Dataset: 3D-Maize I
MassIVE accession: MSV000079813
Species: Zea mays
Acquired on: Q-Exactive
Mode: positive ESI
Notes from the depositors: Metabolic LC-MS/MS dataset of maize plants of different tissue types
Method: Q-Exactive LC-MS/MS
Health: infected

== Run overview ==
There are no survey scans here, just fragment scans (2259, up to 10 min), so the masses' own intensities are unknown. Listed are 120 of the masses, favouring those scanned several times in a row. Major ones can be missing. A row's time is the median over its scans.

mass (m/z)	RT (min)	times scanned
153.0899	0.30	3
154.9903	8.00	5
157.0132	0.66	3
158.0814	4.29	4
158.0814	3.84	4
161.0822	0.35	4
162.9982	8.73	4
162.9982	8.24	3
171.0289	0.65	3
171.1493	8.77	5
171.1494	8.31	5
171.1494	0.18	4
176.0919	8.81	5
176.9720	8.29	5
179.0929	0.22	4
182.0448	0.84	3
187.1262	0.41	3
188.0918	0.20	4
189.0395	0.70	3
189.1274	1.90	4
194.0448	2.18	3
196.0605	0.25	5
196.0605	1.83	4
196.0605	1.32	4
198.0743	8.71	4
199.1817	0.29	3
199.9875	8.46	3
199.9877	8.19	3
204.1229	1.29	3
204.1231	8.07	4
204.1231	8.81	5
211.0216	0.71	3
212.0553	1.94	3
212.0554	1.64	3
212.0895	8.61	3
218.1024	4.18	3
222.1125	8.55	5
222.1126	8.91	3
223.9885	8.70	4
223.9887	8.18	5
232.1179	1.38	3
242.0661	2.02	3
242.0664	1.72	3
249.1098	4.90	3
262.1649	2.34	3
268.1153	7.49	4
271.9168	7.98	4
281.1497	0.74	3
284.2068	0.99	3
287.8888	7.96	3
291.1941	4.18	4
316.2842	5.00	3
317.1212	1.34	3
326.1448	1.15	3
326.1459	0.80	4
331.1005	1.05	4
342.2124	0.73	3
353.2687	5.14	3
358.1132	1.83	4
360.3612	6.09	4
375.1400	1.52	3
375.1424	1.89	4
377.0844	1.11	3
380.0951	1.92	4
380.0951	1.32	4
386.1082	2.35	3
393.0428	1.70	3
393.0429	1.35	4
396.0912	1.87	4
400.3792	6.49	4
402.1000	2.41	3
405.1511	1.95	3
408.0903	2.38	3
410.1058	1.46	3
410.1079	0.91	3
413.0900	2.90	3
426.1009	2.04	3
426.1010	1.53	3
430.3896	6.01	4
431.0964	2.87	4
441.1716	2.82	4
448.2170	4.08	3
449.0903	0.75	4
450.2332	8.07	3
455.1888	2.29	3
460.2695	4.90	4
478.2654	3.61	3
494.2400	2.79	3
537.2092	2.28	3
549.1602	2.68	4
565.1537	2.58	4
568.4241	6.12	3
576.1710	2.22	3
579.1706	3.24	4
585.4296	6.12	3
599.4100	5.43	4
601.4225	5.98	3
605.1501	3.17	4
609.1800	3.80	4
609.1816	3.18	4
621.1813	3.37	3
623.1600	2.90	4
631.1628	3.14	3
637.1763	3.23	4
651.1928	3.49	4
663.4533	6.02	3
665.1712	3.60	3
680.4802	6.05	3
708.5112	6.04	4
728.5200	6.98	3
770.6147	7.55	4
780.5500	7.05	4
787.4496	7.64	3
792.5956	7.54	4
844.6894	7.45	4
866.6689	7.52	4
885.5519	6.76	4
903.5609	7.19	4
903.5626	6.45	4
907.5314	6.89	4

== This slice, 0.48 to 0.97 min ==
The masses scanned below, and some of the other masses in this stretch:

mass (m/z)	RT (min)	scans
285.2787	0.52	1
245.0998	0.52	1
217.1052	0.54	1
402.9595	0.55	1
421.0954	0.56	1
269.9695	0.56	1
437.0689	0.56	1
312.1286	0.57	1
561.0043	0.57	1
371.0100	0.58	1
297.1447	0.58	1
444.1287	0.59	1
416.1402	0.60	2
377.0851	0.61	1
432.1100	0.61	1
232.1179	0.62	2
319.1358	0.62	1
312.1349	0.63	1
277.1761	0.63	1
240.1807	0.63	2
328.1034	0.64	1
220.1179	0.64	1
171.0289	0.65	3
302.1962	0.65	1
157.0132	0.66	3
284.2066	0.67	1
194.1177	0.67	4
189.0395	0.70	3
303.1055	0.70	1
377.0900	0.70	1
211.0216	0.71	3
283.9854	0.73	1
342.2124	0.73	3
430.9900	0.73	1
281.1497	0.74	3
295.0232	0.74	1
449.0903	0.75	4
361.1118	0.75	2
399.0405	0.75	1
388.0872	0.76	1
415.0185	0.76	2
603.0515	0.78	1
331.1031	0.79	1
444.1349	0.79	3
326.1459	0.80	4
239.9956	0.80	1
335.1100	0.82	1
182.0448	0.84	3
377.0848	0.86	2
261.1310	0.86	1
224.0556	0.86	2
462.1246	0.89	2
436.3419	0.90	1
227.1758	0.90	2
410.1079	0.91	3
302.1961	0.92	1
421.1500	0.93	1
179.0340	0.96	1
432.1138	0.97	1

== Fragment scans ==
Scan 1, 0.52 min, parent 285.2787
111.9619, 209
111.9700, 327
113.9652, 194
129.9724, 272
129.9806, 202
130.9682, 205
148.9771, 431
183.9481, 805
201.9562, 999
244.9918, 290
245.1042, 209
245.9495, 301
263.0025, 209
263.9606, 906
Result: Ion formula C18H37O2+; adduct and structure open. A better scan would help confirm this. Some main peaks are unassigned, so the spectrum may be mixed.

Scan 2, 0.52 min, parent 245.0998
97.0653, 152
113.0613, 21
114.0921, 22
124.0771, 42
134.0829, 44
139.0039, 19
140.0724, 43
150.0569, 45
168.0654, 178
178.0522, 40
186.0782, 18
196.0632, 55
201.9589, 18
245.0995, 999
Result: By mass alone: 114.0921 C6H12NO+. Formula: undetermined. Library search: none.

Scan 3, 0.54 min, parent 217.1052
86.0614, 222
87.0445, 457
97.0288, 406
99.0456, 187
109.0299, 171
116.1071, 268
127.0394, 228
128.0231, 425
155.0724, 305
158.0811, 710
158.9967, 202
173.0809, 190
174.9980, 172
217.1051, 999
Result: Best ion formula, uncertain: C9H14N4NaO+. A better scan would help confirm this.

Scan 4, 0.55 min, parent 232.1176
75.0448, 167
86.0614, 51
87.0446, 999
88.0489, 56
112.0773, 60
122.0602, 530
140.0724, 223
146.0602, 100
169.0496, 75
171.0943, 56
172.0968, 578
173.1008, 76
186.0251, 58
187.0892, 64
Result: Best ion formula, uncertain: C10H18NO5+. (p = 0.81).
Peak formulas, by exact mass: 75.0448 C3H7O2+ (C7H11NO3 lost); 87.0446 C4H7O2+ (C6H11NO3 lost); 122.0602 C7H8NO+; 146.0602 C9H8NO+; 169.0496 C8H9O4+; 172.0968 C8H14NO3+ (C2H4O2 lost)
Candidates for C10H17NO5 [M+H]+, with the chance of each: 2-[acetyl(2-acetyloxyethyl)amino]ethyl acetate, CC(=O)OCCN(CCOC(C)=O)C(C)=O 20%; other 80%

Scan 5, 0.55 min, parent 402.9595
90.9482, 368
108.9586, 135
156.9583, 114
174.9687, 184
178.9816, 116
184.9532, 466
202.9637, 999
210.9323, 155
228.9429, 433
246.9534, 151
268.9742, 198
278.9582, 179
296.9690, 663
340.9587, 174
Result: Likely inorganic or metal-containing ion. (p = 0.80)

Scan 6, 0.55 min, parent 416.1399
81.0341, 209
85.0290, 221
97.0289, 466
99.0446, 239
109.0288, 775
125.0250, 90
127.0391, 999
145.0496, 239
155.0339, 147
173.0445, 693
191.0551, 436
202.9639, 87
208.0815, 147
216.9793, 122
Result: Ion C14H26NO13+, likely [M+NH4]+ of C14H22O13; structure open. (p = 0.95). Class: Organooxygen compounds.
Peak formulas, by exact mass: 81.0341 C5H5O+; 85.0290 C4H5O2+; 97.0289 C5H5O2+; 99.0446 C5H7O2+; 109.0288 C6H5O2+; 127.0391 C6H7O3+; 145.0496 C6H9O4+; 155.0339 C7H7O4+; 173.0445 C7H9O5+; 191.0551 C7H11O6+; 208.0815 C7H14NO6+

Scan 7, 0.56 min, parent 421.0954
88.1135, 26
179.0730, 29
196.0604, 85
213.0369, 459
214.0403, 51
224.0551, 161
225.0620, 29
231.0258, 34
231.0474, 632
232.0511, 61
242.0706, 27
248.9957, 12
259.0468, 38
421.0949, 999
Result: Appears at about the same time as scan 6, and together they fit one molecule, C14H22O13, as [M+NH4]+ there and [M+Na]+ here. So this ion is probably C14H22NaO13+.
Peak formulas, by exact mass: 213.0369 C7H10NaO6+; 225.0620 C7H13O8+ (C7H9NaO5 lost); 231.0474 C7H12NaO7+ (C7H10O6 lost); 259.0468 C10H11O8+; 421.0949 precursor
Candidates for C14H22O13 [M+Na]+, with the chance of each: Ammonium alginate, COC1OC(C(=O)O)C(OC2OC(C(=O)O)C(OC)C(O)C2O)C(O)C1O 26%; COC(=O)C1OC(OC2OC(C(=O)OC)C(O)C(O)C2O)C(O)C(O)C1O 5%; COC(=O)C1OC(OC2C(O)OC(C(=O)OC)C(O)C2O)C(O)C(O)C1O 3%; COC1C(C(=O)O)OC(OC2C(C(=O)O)OC(O)C(O)C2OC)C(O)C1O 3%; other 63%

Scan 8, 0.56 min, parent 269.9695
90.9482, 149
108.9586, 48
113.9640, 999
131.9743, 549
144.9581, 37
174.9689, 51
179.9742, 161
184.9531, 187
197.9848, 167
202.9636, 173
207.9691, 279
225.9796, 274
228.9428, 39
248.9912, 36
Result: Likely inorganic or metal-containing ion. (p = 0.80)

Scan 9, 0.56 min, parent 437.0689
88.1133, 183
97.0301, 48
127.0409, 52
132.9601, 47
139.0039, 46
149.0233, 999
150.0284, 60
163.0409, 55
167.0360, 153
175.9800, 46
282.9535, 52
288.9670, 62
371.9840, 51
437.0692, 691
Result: Appears at about the same time as scan 6, and together they fit one molecule, C14H22O13, as [M+NH4]+ there and [M+K]+ here. That would make the ion C14H22KO13+.
Peak formulas, by exact mass: 149.0233 C8H5O3+; 437.0692 precursor

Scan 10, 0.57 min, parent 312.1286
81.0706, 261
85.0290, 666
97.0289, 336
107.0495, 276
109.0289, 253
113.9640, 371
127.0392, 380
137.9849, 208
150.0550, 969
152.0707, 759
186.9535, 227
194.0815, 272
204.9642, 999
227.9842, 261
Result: By mass alone: 109.0289 C6H5O2+, 97.0289 C5H5O2+, 85.0290 C4H5O2+, 81.0706 C6H9+. Formula: undetermined. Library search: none.

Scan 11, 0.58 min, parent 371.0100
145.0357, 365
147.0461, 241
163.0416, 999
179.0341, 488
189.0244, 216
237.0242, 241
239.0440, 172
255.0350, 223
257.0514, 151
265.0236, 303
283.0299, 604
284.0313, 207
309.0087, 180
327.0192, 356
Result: Formula: undetermined. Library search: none.

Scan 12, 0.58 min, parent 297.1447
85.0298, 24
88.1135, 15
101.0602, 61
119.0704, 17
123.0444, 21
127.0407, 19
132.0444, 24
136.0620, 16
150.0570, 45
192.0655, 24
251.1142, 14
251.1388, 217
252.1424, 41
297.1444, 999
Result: Best ion formula, uncertain: C14H21N2O5+. (p = 0.64).
Peak formulas, by exact mass: 101.0602 C5H9O2+ (C9H12N2O3 lost); 119.0704 C5H11O3+ (C9H10N2O2 lost); 123.0444 C7H7O2+ (C7H14N2O3 lost); 132.0444 C8H6NO+ (C6H15NO4 lost); 192.0655 C10H10NO3+ (C4H11NO2 lost); 251.1388 C13H19N2O3+ (CH2O2 lost); 297.1444 precursor
Candidates for C14H20N2O5 [M+H]+, with the chance of each: CCCCCNC(Cc1ccc(O)c([N+](=O)[O-])c1)C(=O)O (in silico) 6%; CCCC(C)NC(Cc1ccc(O)c([N+](=O)[O-])c1)C(=O)O 4%; other 90%

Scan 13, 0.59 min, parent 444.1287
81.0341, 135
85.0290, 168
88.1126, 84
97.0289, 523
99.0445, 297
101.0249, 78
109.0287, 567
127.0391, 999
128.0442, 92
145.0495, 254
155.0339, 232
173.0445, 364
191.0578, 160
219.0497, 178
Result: By mass alone: 99.0445 C5H7O2+, 97.0289 C5H5O2+, 88.1126 C5H14N+, 85.0290 C4H5O2+, 81.0341 C5H5O+. Formula: undetermined. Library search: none.

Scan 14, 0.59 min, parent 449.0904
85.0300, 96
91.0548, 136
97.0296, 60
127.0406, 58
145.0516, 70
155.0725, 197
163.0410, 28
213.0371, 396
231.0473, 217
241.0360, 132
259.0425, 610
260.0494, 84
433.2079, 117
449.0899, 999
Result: [M+Na]+ of C15H22O14; a weak lead is COC(=O)C1OC(OC2(C(=O)OC)OC(C(=O)OC)C(O)C2O)C(O)C(O)C1O or something close to it. (p = 0.51).
Peak formulas, by exact mass: 91.0548 C7H7+; 97.0296 C5H5O2+; 213.0371 C7H10NaO6+; 231.0473 C7H12NaO7+; 241.0360 C10H9O7+; 259.0425 C8H12NaO8+ (C7H10O6 lost); 449.0899 precursor
Candidates for C15H22O14 [M+Na]+, with the chance of each: COC(=O)C1OC(OC2(C(=O)OC)OC(C(=O)OC)C(O)C2O)C(O)C(O)C1O 28%; COC1C(C(=O)O)OC(OC2C(C(=O)O)OC(O)C(O)C2OC(C)=O)C(O)C1O (in silico) 5%; other 67%

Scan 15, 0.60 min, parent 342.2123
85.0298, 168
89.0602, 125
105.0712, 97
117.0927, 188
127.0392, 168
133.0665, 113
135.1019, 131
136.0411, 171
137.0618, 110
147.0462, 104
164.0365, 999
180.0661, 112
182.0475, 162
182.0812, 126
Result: By mass alone: 135.1019 C6H15O3+, 89.0602 C4H9O2+. Formula: undetermined. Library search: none.

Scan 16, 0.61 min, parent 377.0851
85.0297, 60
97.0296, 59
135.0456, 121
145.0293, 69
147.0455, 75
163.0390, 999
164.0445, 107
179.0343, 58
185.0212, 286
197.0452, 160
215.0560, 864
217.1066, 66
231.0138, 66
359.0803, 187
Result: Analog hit: Methyl chlorogenate | COC(=O)C1(O)CC(O)C(O)C(OC(=O)C=Cc2ccc(O)c(O)c2)C1 | [M+Na]+ | delta -14.0157 | -CH2. (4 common, 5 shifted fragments) Ion C16H18NaO9+, neutral C16H18O9. The formula is firmer than the structure.
Peak formulas, by exact mass: 163.0390 C9H7O3+; 179.0343 C9H7O4+ (C7H11NaO5 lost); 185.0212 C9H6NaO3+ (C7H12O6 lost); 197.0452 C9H9O5+ (C7H9NaO4 lost); 215.0560 C9H11O6+ (C7H7NaO3 lost)

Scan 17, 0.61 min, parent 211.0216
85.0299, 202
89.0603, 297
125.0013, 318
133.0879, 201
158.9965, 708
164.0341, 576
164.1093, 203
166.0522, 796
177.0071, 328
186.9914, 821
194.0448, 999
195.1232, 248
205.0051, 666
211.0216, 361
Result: Ion formula C7H8NaO6+; adduct and structure open. Another ion of the same compound would help confirm this. Some main peaks are unassigned, so the spectrum may be mixed.

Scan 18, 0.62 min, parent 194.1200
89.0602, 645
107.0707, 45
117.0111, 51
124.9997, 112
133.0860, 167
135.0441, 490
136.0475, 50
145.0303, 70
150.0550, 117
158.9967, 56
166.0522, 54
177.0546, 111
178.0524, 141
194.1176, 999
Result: Ion C11H16NO2+, likely [M+H]+ of C11H15NO2; structure open. (p = 0.85).
Peak formulas, by exact mass: 135.0441 C8H7O2+ (C3H9N lost); 150.0550 C8H8NO2+ (C3H8 lost); 194.1176 precursor

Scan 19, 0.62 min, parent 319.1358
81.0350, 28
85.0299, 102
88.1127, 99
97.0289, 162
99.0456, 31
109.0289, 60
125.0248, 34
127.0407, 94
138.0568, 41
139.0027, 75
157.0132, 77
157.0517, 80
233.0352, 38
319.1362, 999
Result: By mass alone: 109.0289 C6H5O2+, 97.0289 C5H5O2+, 88.1127 C5H14N+. Formula: undetermined. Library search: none.

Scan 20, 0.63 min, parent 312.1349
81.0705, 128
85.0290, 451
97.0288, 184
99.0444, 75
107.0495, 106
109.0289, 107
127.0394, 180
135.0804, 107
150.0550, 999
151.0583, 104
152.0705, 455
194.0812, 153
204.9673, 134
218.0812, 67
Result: By mass alone: 109.0289 C6H5O2+, 97.0288 C5H5O2+, 85.0290 C4H5O2+, 81.0705 C6H9+. Candidate ion formulas, none certain: C17H18N3O3+ 0.36; C15H23NO4P+ 0.22. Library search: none.

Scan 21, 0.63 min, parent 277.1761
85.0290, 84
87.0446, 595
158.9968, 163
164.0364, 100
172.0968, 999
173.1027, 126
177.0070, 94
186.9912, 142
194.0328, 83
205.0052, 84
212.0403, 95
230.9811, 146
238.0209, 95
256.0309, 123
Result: Best ion formula, uncertain: C12H25N2O5+. A better scan would help confirm this. (p = 0.88).
Peak formulas, by exact mass: 85.0290 C4H5O2+ (C8H20N2O3 lost); 87.0446 C4H7O2+ (C8H18N2O3 lost); 172.0968 C8H14NO3+ (C4H11NO2 lost)

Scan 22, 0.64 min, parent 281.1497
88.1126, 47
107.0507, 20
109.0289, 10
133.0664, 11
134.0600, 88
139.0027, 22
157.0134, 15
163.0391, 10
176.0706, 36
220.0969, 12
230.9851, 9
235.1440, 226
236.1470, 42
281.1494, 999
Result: Best ion formula, uncertain: C14H21N2O4+. (p = 0.90). Class: Carboxylic acids and derivatives.
Peak formulas, by exact mass: 88.1126 C5H14N+ (C9H7NO4 lost); 109.0289 C6H5O2+ (C8H16N2O2 lost); 134.0600 C8H8NO+ (C6H13NO3 lost); 163.0391 C9H7O3+ (C5H14N2O lost); 176.0706 C10H10NO2+ (C4H11NO2 lost); 220.0969 C12H14NO3+ (C2H7NO lost); 235.1440 C13H19N2O2+ (CH2O2 lost); 281.1494 precursor
Candidates for C14H20N2O4 [M+H]+, with the chance of each: CCC(C)C(N=Cc1c(CO)cnc(C)c1O)C(=O)O 17%; Val-Tyr, CC(C)C(N)C(=O)NC(Cc1ccc(O)cc1)C(=O)O 3%; other 80%

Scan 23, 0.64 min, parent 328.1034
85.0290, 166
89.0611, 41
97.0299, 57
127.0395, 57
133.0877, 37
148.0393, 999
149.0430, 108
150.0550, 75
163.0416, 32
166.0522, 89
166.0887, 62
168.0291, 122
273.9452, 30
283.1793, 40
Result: Ion C14H18NO8+, likely [M+H]+ of C14H17NO8; structure open. (p = 0.96).
Peak formulas, by exact mass: 85.0290 C4H5O2+; 127.0395 C6H7O3+; 148.0393 C8H6NO2+ (C6H12O6 lost); 150.0550 C8H8NO2+ (C6H10O6 lost); 168.0291 C7H6NO4+ (C7H12O4 lost)

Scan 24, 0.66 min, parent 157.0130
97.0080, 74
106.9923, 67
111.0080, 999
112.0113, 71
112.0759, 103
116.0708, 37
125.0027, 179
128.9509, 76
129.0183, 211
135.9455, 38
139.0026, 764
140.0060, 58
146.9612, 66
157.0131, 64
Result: Ion formula C6H5O5+; adduct and structure open. (p = 1.00).
Peak formulas, by exact mass: 111.0080 C5H3O3+ (CH2O2 lost); 129.0183 C5H5O4+ (CO lost); 157.0131 precursor

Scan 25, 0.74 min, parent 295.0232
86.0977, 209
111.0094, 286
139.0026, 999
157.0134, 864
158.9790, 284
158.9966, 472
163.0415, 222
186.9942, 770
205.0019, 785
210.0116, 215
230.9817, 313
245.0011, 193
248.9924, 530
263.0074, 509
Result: Formula: undetermined. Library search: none.

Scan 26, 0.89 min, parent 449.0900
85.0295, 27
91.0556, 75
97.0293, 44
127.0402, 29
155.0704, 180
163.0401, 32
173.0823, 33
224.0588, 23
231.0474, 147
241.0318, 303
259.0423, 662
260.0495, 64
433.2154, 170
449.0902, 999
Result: [M+Na]+ of C15H22O14; a weak lead is COC(=O)C1OC(OC2(C(=O)OC)OC(C(=O)OC)C(O)C2O)C(O)C(O)C1O or something close to it. (p = 0.51).
Peak formulas, by exact mass: 85.0295 C4H5O2+; 97.0293 C5H5O2+; 127.0402 C6H7O3+; 155.0704 C8H11O3+; 163.0401 C9H7O3+; 173.0823 C8H13O4+; 231.0474 C7H12NaO7+; 241.0318 C8H10NaO7+; 259.0423 C8H12NaO8+ (C7H10O6 lost); 449.0902 precursor
Candidates for C15H22O14 [M+Na]+, with the chance of each: COC(=O)C1OC(OC2(C(=O)OC)OC(C(=O)OC)C(O)C2O)C(O)C(O)C1O 28%; COC1C(C(=O)O)OC(OC2C(C(=O)O)OC(O)C(O)C2OC(C)=O)C(O)C1O (in silico) 5%; other 67%

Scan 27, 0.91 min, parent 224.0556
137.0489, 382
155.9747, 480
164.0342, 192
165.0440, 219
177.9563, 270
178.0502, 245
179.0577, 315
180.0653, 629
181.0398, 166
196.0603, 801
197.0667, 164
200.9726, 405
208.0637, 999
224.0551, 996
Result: Ion formula C10H10NO5+; adduct and structure open. A better scan would help confirm this. Some main peaks are unassigned, so the spectrum may be mixed.

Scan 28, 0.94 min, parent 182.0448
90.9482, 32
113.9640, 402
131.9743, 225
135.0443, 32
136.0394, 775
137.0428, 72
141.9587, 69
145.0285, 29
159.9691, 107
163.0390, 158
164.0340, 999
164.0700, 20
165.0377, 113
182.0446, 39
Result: [M+H]+ of C8H7NO4, probably DIBOA, O=C1C(O)Oc2ccccc2N1O. (p = 0.75).
Peak formulas, by exact mass: 136.0394 C7H6NO2+ (CH2O2 lost); 164.0340 C8H6NO3+ (H2O lost); 182.0446 precursor
Candidates for C8H7NO4 [M+H]+, with the chance of each: DIBOA, O=C1C(O)Oc2ccccc2N1O 75%; O=C1Nc2ccc(O)cc2OC1O 4%; other 21%

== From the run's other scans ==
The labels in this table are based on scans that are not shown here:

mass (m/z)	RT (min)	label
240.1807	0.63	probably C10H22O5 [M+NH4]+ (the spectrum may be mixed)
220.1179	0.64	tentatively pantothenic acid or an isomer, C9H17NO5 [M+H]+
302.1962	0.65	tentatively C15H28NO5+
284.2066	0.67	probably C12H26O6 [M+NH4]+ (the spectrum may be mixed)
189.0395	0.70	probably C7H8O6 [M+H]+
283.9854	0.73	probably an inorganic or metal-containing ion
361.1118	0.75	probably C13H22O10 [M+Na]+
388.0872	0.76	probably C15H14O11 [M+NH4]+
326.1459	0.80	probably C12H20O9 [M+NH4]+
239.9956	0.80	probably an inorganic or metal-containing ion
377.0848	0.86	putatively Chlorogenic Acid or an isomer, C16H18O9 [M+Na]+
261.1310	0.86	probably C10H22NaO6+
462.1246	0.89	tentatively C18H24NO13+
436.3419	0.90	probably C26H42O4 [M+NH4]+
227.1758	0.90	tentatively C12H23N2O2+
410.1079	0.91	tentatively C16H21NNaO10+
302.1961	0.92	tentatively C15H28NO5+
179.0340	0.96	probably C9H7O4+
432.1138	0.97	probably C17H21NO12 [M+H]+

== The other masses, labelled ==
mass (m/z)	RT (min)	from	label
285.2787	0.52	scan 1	probably C18H37O2+ (the spectrum may be mixed)
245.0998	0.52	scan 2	no label
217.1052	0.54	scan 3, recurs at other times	tentatively C9H14N4NaO+ (perhaps background, or a peak's tail)
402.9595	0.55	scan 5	probably an inorganic or metal-containing ion
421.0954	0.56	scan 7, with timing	probably [M+Na]+ of the molecule that gives 416.1402 (C14H22O13)
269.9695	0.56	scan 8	probably an inorganic or metal-containing ion
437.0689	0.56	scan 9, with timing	probably [M+K]+ of the molecule that gives 416.1402 (C14H22O13)
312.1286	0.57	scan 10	no label
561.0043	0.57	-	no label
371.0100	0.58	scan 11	no label
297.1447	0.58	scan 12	tentatively C14H21N2O5+
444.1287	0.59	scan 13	no label
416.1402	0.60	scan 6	probably C14H22O13 [M+NH4]+
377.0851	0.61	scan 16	probably C16H18O9 [M+Na]+
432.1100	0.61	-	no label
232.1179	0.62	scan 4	tentatively C10H18NO5+
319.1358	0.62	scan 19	no label
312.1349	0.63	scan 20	no label
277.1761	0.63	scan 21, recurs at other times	tentatively C12H25N2O5+ (perhaps background, or a peak's tail)
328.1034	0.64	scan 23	probably C14H17NO8 [M+H]+
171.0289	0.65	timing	probably [M+H-H2O]+ of the molecule that gives 189.0395 (C7H8O6)
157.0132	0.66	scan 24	C6H5O5+
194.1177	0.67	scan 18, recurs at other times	probably C11H15NO2 [M+H]+ (perhaps background, or a peak's tail)
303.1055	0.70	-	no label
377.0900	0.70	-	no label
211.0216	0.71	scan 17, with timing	probably [M+Na]+ of the molecule that gives 189.0395 (C7H8O6)
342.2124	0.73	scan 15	no label
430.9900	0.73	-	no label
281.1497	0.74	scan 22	tentatively C14H21N2O4+
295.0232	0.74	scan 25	no label
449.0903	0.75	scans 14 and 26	tentatively COC(=O)C1OC(OC2(C(=O)OC)OC(C(=O)OC)C(O)C2O)C(O)C(O)C1O or an isomer, C15H22O14 [M+Na]+
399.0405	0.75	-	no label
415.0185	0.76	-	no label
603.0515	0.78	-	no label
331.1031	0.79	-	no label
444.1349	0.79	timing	probably [M+NH4]+ of the molecule that gives 449.0903 (C15H22O14)
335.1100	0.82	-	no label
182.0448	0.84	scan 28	likely DIBOA, C8H7NO4 [M+H]+
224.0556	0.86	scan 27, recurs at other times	probably C10H10NO5+ (the spectrum may be mixed) (perhaps background, or a peak's tail)
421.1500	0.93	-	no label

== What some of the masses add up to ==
- At 0.60 min, 3 masses probably come from one molecule, C14H22O13: 416.1402 [M+NH4]+, 421.0954 [M+Na]+ and 437.0689 [M+K]+.
- At 0.70 min, 3 masses probably come from one molecule, C7H8O6: 189.0395 [M+H]+, 211.0216 [M+Na]+ and 171.0289 [M+H-H2O]+.
- At 0.75 min, 2 masses probably come from one molecule, tentatively COC(=O)C1OC(OC2(C(=O)OC)OC(C(=O)OC)C(O)C2O)C(O)C(O)C1O or an isomer (C15H22O14): 449.0903 [M+Na]+ and 444.1349 [M+NH4]+.